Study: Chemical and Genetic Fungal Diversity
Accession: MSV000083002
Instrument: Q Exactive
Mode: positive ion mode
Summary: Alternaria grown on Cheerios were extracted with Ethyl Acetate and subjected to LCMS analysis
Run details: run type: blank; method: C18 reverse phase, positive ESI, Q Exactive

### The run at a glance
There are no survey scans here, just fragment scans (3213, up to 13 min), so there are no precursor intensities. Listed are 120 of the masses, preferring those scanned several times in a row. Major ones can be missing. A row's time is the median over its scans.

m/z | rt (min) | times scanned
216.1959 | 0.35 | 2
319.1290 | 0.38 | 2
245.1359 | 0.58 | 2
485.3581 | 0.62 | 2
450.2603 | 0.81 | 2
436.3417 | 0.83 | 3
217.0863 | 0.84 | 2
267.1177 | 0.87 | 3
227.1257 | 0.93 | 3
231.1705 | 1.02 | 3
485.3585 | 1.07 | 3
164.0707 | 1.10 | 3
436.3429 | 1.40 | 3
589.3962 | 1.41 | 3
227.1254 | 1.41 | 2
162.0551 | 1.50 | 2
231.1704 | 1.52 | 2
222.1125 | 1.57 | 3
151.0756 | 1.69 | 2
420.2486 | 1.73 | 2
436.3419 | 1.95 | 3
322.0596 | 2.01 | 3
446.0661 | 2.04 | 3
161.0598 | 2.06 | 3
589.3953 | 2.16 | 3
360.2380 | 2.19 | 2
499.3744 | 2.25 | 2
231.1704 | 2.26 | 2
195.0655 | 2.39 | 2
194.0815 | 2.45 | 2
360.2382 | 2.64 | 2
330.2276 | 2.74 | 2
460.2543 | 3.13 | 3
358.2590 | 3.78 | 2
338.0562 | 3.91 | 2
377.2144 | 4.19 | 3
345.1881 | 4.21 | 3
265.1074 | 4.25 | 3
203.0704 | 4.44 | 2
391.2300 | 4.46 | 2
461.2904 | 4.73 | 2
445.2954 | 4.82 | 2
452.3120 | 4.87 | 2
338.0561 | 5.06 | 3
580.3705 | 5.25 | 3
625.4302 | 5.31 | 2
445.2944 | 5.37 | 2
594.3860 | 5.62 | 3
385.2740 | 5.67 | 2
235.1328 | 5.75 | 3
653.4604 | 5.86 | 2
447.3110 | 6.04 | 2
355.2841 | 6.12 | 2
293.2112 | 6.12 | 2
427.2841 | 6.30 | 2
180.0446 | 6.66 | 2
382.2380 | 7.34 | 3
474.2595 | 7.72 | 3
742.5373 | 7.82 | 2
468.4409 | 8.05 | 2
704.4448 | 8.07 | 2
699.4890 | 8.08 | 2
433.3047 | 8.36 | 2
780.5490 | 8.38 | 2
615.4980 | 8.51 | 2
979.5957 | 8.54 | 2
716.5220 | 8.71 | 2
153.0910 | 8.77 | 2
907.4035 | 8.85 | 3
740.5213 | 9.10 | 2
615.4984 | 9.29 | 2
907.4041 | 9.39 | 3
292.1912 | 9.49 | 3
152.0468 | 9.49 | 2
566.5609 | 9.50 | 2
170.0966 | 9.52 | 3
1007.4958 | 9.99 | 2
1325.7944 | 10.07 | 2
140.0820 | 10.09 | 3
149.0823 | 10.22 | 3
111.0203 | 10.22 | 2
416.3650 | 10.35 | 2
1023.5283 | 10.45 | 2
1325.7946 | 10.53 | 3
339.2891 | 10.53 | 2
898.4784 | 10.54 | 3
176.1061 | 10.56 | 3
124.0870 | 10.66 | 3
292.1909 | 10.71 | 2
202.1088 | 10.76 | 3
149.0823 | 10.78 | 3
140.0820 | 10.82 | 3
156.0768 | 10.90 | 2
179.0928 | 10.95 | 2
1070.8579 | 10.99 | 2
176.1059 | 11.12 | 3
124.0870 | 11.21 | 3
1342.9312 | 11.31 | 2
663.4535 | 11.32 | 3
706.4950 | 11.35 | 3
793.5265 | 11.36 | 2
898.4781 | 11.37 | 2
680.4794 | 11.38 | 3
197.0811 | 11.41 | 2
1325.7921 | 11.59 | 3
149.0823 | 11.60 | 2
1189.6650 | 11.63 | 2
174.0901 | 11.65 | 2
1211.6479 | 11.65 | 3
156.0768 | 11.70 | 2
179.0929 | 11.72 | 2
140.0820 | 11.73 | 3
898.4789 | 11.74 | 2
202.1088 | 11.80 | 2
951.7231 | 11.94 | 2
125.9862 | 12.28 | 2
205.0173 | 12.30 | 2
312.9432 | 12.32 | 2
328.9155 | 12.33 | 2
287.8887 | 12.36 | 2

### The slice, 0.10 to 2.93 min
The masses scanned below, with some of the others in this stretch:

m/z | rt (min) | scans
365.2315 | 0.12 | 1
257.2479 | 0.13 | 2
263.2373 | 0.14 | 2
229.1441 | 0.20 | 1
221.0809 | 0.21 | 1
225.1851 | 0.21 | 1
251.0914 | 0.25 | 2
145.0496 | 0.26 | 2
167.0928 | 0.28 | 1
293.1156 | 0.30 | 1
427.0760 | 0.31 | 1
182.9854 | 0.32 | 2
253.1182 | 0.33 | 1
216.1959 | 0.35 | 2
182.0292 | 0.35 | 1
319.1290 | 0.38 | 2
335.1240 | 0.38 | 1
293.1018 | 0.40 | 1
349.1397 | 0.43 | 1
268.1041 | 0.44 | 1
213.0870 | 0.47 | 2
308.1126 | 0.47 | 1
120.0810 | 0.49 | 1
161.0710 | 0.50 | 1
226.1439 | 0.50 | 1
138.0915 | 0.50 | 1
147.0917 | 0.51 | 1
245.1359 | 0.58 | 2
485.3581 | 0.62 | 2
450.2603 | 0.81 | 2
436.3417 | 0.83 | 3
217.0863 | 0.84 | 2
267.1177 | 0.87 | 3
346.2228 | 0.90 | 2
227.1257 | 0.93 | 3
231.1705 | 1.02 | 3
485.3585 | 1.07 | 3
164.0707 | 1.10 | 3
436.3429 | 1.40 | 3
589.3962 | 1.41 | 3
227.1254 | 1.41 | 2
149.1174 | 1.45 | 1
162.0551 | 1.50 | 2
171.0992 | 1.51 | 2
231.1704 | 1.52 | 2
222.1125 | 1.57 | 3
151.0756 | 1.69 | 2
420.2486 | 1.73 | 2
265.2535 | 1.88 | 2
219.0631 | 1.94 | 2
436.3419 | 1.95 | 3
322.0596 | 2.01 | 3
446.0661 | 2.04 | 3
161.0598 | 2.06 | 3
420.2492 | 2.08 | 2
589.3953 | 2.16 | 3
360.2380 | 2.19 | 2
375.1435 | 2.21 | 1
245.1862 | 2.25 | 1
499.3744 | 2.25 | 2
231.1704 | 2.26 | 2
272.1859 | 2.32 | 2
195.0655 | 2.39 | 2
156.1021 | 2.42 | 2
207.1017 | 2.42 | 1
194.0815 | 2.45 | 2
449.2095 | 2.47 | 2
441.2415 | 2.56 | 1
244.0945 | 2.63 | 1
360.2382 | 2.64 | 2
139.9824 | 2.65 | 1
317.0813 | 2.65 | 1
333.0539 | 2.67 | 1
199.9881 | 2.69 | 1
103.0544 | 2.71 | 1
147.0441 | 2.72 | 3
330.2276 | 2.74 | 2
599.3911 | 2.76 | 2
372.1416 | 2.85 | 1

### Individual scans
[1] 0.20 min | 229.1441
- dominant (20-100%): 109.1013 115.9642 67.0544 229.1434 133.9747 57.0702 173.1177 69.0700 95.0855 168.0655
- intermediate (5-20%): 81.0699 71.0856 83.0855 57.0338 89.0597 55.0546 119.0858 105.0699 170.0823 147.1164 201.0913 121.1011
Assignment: Likely formula C12H20O4 ([M+H]+, ion C12H21O4+). (p = 0.81).
Assigned peaks: 229.1434 precursor | 173.1177 C9H17O3+ | 147.1164 C11H15+ | 121.1011 C9H13+ | 119.0858 C9H11+ | 109.1013 C8H13+ | 105.0699 C8H9+ | 95.0855 C7H11+ | 89.0597 C4H9O2+ | 83.0855 C6H11+ | 81.0699 C6H9+ | 71.0856 C5H11+ | 69.0700 C5H9+ | 67.0544 C5H7+ | 57.0702 C4H9+ | 57.0338 C3H5O+ | 55.0546 C4H7+

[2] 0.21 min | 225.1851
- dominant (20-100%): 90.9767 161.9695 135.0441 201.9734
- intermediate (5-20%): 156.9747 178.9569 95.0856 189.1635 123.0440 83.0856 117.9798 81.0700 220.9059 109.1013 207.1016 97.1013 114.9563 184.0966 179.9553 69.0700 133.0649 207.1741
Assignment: Likely formula C14H24O2 ([M+H]+, ion C14H25O2+). Some main peaks are unassigned, so the spectrum may be mixed.

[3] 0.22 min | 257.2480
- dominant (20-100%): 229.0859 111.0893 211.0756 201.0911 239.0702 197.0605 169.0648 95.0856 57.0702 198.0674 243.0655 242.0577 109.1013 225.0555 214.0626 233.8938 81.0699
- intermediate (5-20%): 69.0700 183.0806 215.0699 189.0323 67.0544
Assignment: Ion formula probably C16H33O2+. A better scan would help confirm this.

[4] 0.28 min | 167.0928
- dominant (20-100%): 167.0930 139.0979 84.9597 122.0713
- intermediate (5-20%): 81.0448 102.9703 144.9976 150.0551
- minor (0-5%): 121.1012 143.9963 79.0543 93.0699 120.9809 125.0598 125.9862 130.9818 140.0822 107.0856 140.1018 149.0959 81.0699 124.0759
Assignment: [M+H]+ of C7H10N4O; best candidate, uncertain: 4-amino-5-formamidomethyl-2-methylpyrimidine, Cc1ncc(CNC=O)c(N)n1. (p = 0.54).
Possible structures for C7H10N4O [M+H]+ (probability): 0.54 4-amino-5-formamidomethyl-2-methylpyrimidine, Cc1ncc(CNC=O)c(N)n1 | 0.46 none of these
Assigned peaks: 167.0930 precursor | 140.0822 C6H10N3O+ | 139.0979 C6H11N4+ | 122.0713 C6H8N3+ | 81.0448 C4H5N2+

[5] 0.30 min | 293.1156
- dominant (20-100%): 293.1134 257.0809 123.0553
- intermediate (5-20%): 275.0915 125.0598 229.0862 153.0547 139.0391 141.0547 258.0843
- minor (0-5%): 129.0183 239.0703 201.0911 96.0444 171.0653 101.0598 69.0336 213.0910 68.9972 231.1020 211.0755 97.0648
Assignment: Probably not a sample metabolite as such: calcium adduct ion, CaC10H23NO6+. (p = 0.56)

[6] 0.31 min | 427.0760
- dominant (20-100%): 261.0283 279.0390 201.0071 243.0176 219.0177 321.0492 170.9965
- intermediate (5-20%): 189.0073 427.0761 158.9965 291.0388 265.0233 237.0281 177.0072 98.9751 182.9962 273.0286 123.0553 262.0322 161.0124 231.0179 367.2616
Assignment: Precursor loses C6H10O5 to 265.0233. Fragments with one fitting formula: 123.0553 C6H7N2O+.

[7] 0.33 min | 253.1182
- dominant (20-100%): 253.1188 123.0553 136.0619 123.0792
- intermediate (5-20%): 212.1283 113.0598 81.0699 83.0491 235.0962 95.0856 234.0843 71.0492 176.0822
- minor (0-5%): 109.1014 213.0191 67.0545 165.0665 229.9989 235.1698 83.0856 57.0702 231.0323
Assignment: Ion formula probably C12H17N2O4+. (p = 0.70).
Assigned peaks: 253.1188 precursor | 165.0665 C8H9N2O2+ | 123.0553 C6H7N2O+ | 113.0598 C6H9O2+ | 109.1014 C8H13+ | 95.0856 C7H11+ | 83.0856 C6H11+ | 83.0491 C5H7O+ | 81.0699 C6H9+ | 71.0492 C4H7O+ | 67.0545 C5H7+ | 57.0702 C4H9+

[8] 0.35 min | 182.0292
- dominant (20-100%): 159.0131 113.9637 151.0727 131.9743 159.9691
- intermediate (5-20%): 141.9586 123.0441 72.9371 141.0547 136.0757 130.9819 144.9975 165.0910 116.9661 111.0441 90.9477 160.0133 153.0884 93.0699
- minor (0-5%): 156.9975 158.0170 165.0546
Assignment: No annotation.

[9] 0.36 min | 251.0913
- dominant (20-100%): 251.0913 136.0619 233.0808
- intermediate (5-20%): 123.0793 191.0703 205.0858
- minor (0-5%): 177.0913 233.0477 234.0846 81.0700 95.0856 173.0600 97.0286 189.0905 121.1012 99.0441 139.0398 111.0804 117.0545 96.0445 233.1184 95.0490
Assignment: [M+H]+ of C13H14O5, probably Citrinin, CC1=C2C(=COC(C)C2C)C(=O)C(C(=O)O)=C1O.

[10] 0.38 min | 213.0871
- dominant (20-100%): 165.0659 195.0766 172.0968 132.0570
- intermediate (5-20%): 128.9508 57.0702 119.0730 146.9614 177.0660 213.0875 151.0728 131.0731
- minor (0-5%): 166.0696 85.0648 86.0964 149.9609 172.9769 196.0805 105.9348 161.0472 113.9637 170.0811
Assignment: [M+H]+ of C9H12N2O4; best candidate, uncertain: NC(CO)C(O)c1ccc([N+](=O)[O-])cc1. (p = 0.65). Class: Benzene and substituted derivatives.
Possible structures for C9H12N2O4 [M+H]+ (probability): 0.65 NC(CO)C(O)c1ccc([N+](=O)[O-])cc1 | 0.35 none of these
Assigned peaks: 213.0875 precursor | 195.0766 C9H11N2O3+ | 177.0660 C9H9N2O2+ | 165.0659 C8H9N2O2+ | 119.0730 C8H9N+• | 85.0648 C5H9O+ | 57.0702 C4H9+

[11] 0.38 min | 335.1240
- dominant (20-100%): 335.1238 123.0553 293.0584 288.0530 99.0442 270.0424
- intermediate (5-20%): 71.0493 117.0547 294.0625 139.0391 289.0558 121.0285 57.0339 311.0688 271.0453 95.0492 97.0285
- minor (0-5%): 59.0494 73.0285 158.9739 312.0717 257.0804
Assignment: Fragments with one fitting formula: 139.0391 C7H7O3+, 123.0553 C6H7N2O+, 117.0547 C5H9O3+, 99.0442 C5H7O2+, 97.0285 C5H5O2+, 95.0492 C6H7O+, 73.0285 C3H5O2+, 71.0493 C4H7O+, 59.0494 C3H7O+, 57.0339 C3H5O+.

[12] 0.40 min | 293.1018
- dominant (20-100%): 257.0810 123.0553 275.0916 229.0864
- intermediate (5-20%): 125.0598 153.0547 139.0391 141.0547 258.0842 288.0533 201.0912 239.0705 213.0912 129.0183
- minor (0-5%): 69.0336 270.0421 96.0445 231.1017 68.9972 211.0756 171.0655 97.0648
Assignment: [M+H]+ of C15H16O6, probably Altenuene, COc1cc(O)c2c(c1)C1=CC(O)C(O)CC1(C)OC2=O. (p = 0.88).
Possible structures for C15H16O6 [M+H]+ (probability): 0.88 Altenuene, COc1cc(O)c2c(c1)C1=CC(O)C(O)CC1(C)OC2=O | 0.12 none of these
Assigned peaks: 275.0916 C15H15O5+ | 257.0810 C15H13O4+ | 239.0705 C15H11O3+ | 231.1017 C14H15O3+ | 229.0864 C14H13O3+ | 213.0912 C14H13O2+ | 201.0912 C13H13O2+ | 153.0547 C8H9O3+ | 141.0547 C7H9O3+ | 139.0391 C7H7O3+ | 129.0183 C5H5O4+ | 125.0598 C7H9O2+ | 69.0336 C4H5O+

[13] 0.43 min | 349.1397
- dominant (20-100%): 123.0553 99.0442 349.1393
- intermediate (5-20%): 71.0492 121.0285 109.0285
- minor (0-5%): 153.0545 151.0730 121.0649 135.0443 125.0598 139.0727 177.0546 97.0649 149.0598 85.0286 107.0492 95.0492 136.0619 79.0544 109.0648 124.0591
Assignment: Ion formula probably C17H21N2O6+. (p = 0.57).
Assigned peaks: 349.1393 precursor | 153.0545 C8H9O3+ | 123.0553 C6H7N2O+ | 121.0649 C8H9O+ | 121.0285 C7H5O2+ | 109.0285 C6H5O2+ | 99.0442 C5H7O2+ | 71.0492 C4H7O+

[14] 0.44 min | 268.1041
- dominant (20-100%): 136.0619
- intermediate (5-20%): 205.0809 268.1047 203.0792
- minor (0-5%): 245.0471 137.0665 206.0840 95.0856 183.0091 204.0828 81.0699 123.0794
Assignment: [M+H]+ of C10H13N5O4, probably Adenosine, Nc1ncnc2c1ncn2C1OC(CO)C(O)C1O. (p = 0.75). Class: Purine nucleosides.
Possible structures for C10H13N5O4 [M+H]+ (probability): 0.75 Adenosine, Nc1ncnc2c1ncn2C1OC(CO)C(O)C1O | 0.25 none of these
Assigned peaks: 268.1047 precursor | 136.0619 C5H6N5+ protonated adenine

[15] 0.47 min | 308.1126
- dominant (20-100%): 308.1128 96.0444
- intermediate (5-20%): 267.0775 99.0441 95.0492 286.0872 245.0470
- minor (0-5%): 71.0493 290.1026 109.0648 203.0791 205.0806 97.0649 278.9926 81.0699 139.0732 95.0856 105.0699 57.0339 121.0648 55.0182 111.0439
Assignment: Ion formula probably C15H18NO6+. (p = 0.53).
Assigned peaks: 308.1128 precursor | 290.1026 C15H16NO5+ | 121.0648 C8H9O+ | 111.0439 C6H7O2+ | 109.0648 C7H9O+ | 105.0699 C8H9+ | 99.0441 C5H7O2+ | 97.0649 C6H9O+ | 96.0444 C5H6NO+ | 95.0856 C7H11+ | 95.0492 C6H7O+ | 81.0699 C6H9+ | 71.0493 C4H7O+ | 57.0339 C3H5O+ | 55.0182 C3H3O+

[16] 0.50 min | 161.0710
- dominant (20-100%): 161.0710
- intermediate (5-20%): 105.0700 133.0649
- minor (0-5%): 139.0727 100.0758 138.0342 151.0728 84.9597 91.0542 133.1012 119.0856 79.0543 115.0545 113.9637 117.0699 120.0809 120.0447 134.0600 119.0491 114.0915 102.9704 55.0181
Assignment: Likely formula C9H8N2O ([M+H]+, ion C9H9N2O+).

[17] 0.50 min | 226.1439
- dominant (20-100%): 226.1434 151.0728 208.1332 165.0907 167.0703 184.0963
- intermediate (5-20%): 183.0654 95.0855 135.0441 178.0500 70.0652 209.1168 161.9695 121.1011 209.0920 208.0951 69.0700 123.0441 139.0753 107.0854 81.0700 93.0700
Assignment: Likely formula C12H19NO3 ([M+H]+, ion C12H20NO3+). (p = 0.73).
Assigned peaks: 226.1434 precursor | 209.1168 C12H17O3+ | 208.1332 C12H18NO2+ | 184.0963 C9H14NO3+ | 167.0703 C9H11O3+ | 165.0907 C10H13O2+ | 139.0753 C8H11O2+ | 123.0441 C7H7O2+ | 121.1011 C9H13+ | 107.0854 C8H11+ | 95.0855 C7H11+ | 93.0700 C7H9+ | 81.0700 C6H9+ | 70.0652 C4H8N+ | 69.0700 C5H9+

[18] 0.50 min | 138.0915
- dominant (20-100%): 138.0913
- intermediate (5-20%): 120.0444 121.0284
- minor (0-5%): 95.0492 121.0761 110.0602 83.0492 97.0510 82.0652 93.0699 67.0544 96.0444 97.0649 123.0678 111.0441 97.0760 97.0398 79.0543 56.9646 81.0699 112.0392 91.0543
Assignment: Likely formula C8H11NO ([M+H]+, ion C8H12NO+).

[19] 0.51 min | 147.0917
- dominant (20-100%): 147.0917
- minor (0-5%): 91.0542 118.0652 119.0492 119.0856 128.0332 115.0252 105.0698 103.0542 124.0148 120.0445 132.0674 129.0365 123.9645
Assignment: The ion is C9H11N2+.

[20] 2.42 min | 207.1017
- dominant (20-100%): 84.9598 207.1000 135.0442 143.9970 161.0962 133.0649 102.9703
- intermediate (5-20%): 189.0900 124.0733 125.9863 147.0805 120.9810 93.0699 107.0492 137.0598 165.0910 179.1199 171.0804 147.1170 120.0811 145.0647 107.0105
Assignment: Precursor loses C2H2O to 165.0910, CH2O2 to 161.0962, C2H4O2 to 147.0805. Fragments with one fitting formula: 147.1170 C11H15+, 107.0492 C7H7O+, 93.0699 C7H9+.

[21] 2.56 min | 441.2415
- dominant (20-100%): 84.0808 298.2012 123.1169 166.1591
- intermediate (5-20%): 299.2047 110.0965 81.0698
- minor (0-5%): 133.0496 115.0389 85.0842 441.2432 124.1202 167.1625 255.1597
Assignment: Candidate ion formulas, none certain: C22H37N2O5S+ 0.57. Under C22H37N2O5S+: fragment formulas: 298.2012 C16H28NO4+, 166.1591 C11H20N+, 123.1169 C9H15+, 110.0965 C7H12N+, 84.0808 C5H10N+, 81.0698 C6H9+.

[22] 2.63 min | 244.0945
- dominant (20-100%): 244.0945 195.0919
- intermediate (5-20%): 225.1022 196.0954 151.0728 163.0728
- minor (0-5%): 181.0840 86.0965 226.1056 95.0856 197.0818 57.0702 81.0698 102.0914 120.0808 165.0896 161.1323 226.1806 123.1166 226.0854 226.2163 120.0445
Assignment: Likely formula C12H15NO3 ([M+Na]+, ion C12H15NNaO3+).

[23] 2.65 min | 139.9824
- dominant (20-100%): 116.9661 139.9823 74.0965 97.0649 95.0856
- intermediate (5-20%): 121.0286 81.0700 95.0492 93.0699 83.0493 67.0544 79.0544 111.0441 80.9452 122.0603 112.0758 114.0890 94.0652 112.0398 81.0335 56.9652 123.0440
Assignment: Not annotated.

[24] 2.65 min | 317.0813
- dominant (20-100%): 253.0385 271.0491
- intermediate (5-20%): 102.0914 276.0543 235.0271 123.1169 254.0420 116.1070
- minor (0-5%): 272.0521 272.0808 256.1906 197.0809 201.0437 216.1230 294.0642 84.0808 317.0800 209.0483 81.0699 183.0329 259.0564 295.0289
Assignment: Fragments with one fitting formula: 123.1169 C9H15+, 116.1070 C6H14NO+, 102.0914 C5H12NO+.

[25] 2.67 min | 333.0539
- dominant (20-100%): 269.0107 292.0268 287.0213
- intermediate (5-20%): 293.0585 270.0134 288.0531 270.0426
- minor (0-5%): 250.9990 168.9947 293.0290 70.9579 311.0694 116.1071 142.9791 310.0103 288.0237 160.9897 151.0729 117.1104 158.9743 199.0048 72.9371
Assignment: Ion formula probably C15H13N2O5S+. This ion alone may not settle the call. Some main peaks are unassigned, so the spectrum may be mixed.

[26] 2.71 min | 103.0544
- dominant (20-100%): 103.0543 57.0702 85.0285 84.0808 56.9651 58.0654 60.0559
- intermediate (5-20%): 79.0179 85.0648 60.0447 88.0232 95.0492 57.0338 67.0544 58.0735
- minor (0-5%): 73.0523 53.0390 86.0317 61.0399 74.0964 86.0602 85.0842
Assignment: No confident match or formula.

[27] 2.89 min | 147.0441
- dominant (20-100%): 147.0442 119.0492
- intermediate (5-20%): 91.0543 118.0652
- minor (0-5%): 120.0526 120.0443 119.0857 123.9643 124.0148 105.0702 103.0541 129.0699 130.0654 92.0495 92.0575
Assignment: The ion is C9H7O2+. (p = 1.00).
Assigned peaks: 147.0442 precursor | 119.0492 C8H7O+ | 91.0543 C7H7+

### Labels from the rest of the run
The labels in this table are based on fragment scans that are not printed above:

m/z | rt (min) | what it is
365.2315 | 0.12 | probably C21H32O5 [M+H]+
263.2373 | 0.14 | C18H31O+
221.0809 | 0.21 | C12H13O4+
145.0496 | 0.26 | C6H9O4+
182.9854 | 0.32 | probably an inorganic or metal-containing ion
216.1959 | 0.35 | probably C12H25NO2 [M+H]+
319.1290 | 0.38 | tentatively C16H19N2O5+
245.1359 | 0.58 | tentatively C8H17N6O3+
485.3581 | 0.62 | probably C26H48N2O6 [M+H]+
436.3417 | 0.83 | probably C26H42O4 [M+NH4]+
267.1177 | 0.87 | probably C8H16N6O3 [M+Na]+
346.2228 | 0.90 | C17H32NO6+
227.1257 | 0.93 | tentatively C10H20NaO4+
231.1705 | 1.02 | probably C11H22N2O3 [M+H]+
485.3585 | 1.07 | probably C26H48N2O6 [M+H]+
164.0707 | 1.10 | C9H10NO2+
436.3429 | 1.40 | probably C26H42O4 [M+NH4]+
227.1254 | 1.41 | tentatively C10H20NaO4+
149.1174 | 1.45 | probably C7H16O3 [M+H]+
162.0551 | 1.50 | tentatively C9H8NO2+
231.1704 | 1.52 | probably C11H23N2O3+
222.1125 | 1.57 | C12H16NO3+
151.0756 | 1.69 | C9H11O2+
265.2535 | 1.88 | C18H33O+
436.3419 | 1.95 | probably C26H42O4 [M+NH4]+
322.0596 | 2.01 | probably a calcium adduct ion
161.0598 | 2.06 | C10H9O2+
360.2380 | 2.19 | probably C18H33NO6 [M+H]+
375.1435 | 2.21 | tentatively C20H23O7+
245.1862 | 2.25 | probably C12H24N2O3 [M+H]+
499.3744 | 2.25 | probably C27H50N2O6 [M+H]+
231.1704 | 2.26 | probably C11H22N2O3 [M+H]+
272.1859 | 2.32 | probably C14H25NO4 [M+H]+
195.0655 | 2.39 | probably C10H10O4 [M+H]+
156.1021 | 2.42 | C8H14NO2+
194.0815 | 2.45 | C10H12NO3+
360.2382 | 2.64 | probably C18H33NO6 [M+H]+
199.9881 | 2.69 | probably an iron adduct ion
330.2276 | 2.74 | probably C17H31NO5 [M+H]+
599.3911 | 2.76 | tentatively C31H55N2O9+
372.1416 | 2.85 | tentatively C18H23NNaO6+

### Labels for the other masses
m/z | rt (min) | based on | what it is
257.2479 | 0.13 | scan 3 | tentatively C16H33O2+
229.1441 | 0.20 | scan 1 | probably C12H20O4 [M+H]+
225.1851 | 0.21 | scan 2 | probably C14H24O2 [M+H]+ (the spectrum may be mixed)
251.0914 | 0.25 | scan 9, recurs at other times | likely Citrinin, C13H14O5 [M+H]+ (perhaps background, or a peak's tail)
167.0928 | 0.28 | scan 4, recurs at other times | tentatively 4-amino-5-formamidomethyl-2-methylpyrimidine, C7H10N4O [M+H]+ (perhaps background, or a peak's tail)
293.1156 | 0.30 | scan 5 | probably a calcium adduct ion
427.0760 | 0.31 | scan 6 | no label
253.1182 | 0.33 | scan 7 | tentatively C12H17N2O4+
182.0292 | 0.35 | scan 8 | no label
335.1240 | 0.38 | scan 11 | no label
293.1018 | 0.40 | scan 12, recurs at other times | likely Altenuene, C15H16O6 [M+H]+ (perhaps background, or a peak's tail)
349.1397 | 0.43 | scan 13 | tentatively C17H21N2O6+
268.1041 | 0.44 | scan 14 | likely Adenosine, C10H13N5O4 [M+H]+
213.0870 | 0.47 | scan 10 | tentatively NC(CO)C(O)c1ccc([N+](=O)[O-])cc1, C9H12N2O4 [M+H]+
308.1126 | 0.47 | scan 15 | tentatively C15H18NO6+
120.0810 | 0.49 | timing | probably [M+H-H2O]+ of the molecule that gives 138.0915 (C8H11NO)
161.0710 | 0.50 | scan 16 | probably C9H8N2O [M+H]+
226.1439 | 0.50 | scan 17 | probably C12H19NO3 [M+H]+
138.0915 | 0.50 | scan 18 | probably C8H11NO [M+H]+
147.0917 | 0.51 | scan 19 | probably C9H11N2+
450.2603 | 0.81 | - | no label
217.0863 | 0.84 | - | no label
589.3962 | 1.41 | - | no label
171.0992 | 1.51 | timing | probably [M+Na]+ of the molecule that gives 149.1174 (C7H16O3)
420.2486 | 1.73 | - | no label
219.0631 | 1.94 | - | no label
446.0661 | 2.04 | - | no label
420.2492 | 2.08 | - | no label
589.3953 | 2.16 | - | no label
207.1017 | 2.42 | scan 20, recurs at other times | no label (perhaps background, or a peak's tail)
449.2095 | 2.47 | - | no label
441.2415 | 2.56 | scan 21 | no label
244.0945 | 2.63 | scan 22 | probably C12H15NO3 [M+Na]+
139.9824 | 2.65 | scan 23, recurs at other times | no label (perhaps background, or a peak's tail)
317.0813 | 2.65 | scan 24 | no label
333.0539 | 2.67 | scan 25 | tentatively C15H13N2O5S+ (the spectrum may be mixed)
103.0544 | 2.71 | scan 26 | no label
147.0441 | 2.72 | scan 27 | C9H7O2+

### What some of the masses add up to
- At 0.50 min, 2 masses probably come from one molecule, C8H11NO: 138.0915 [M+H]+ and 120.0810 [M+H-H2O]+.
- At 1.45 min, 2 masses probably come from one molecule, C7H16O3: 149.1174 [M+H]+ and 171.0992 [M+Na]+.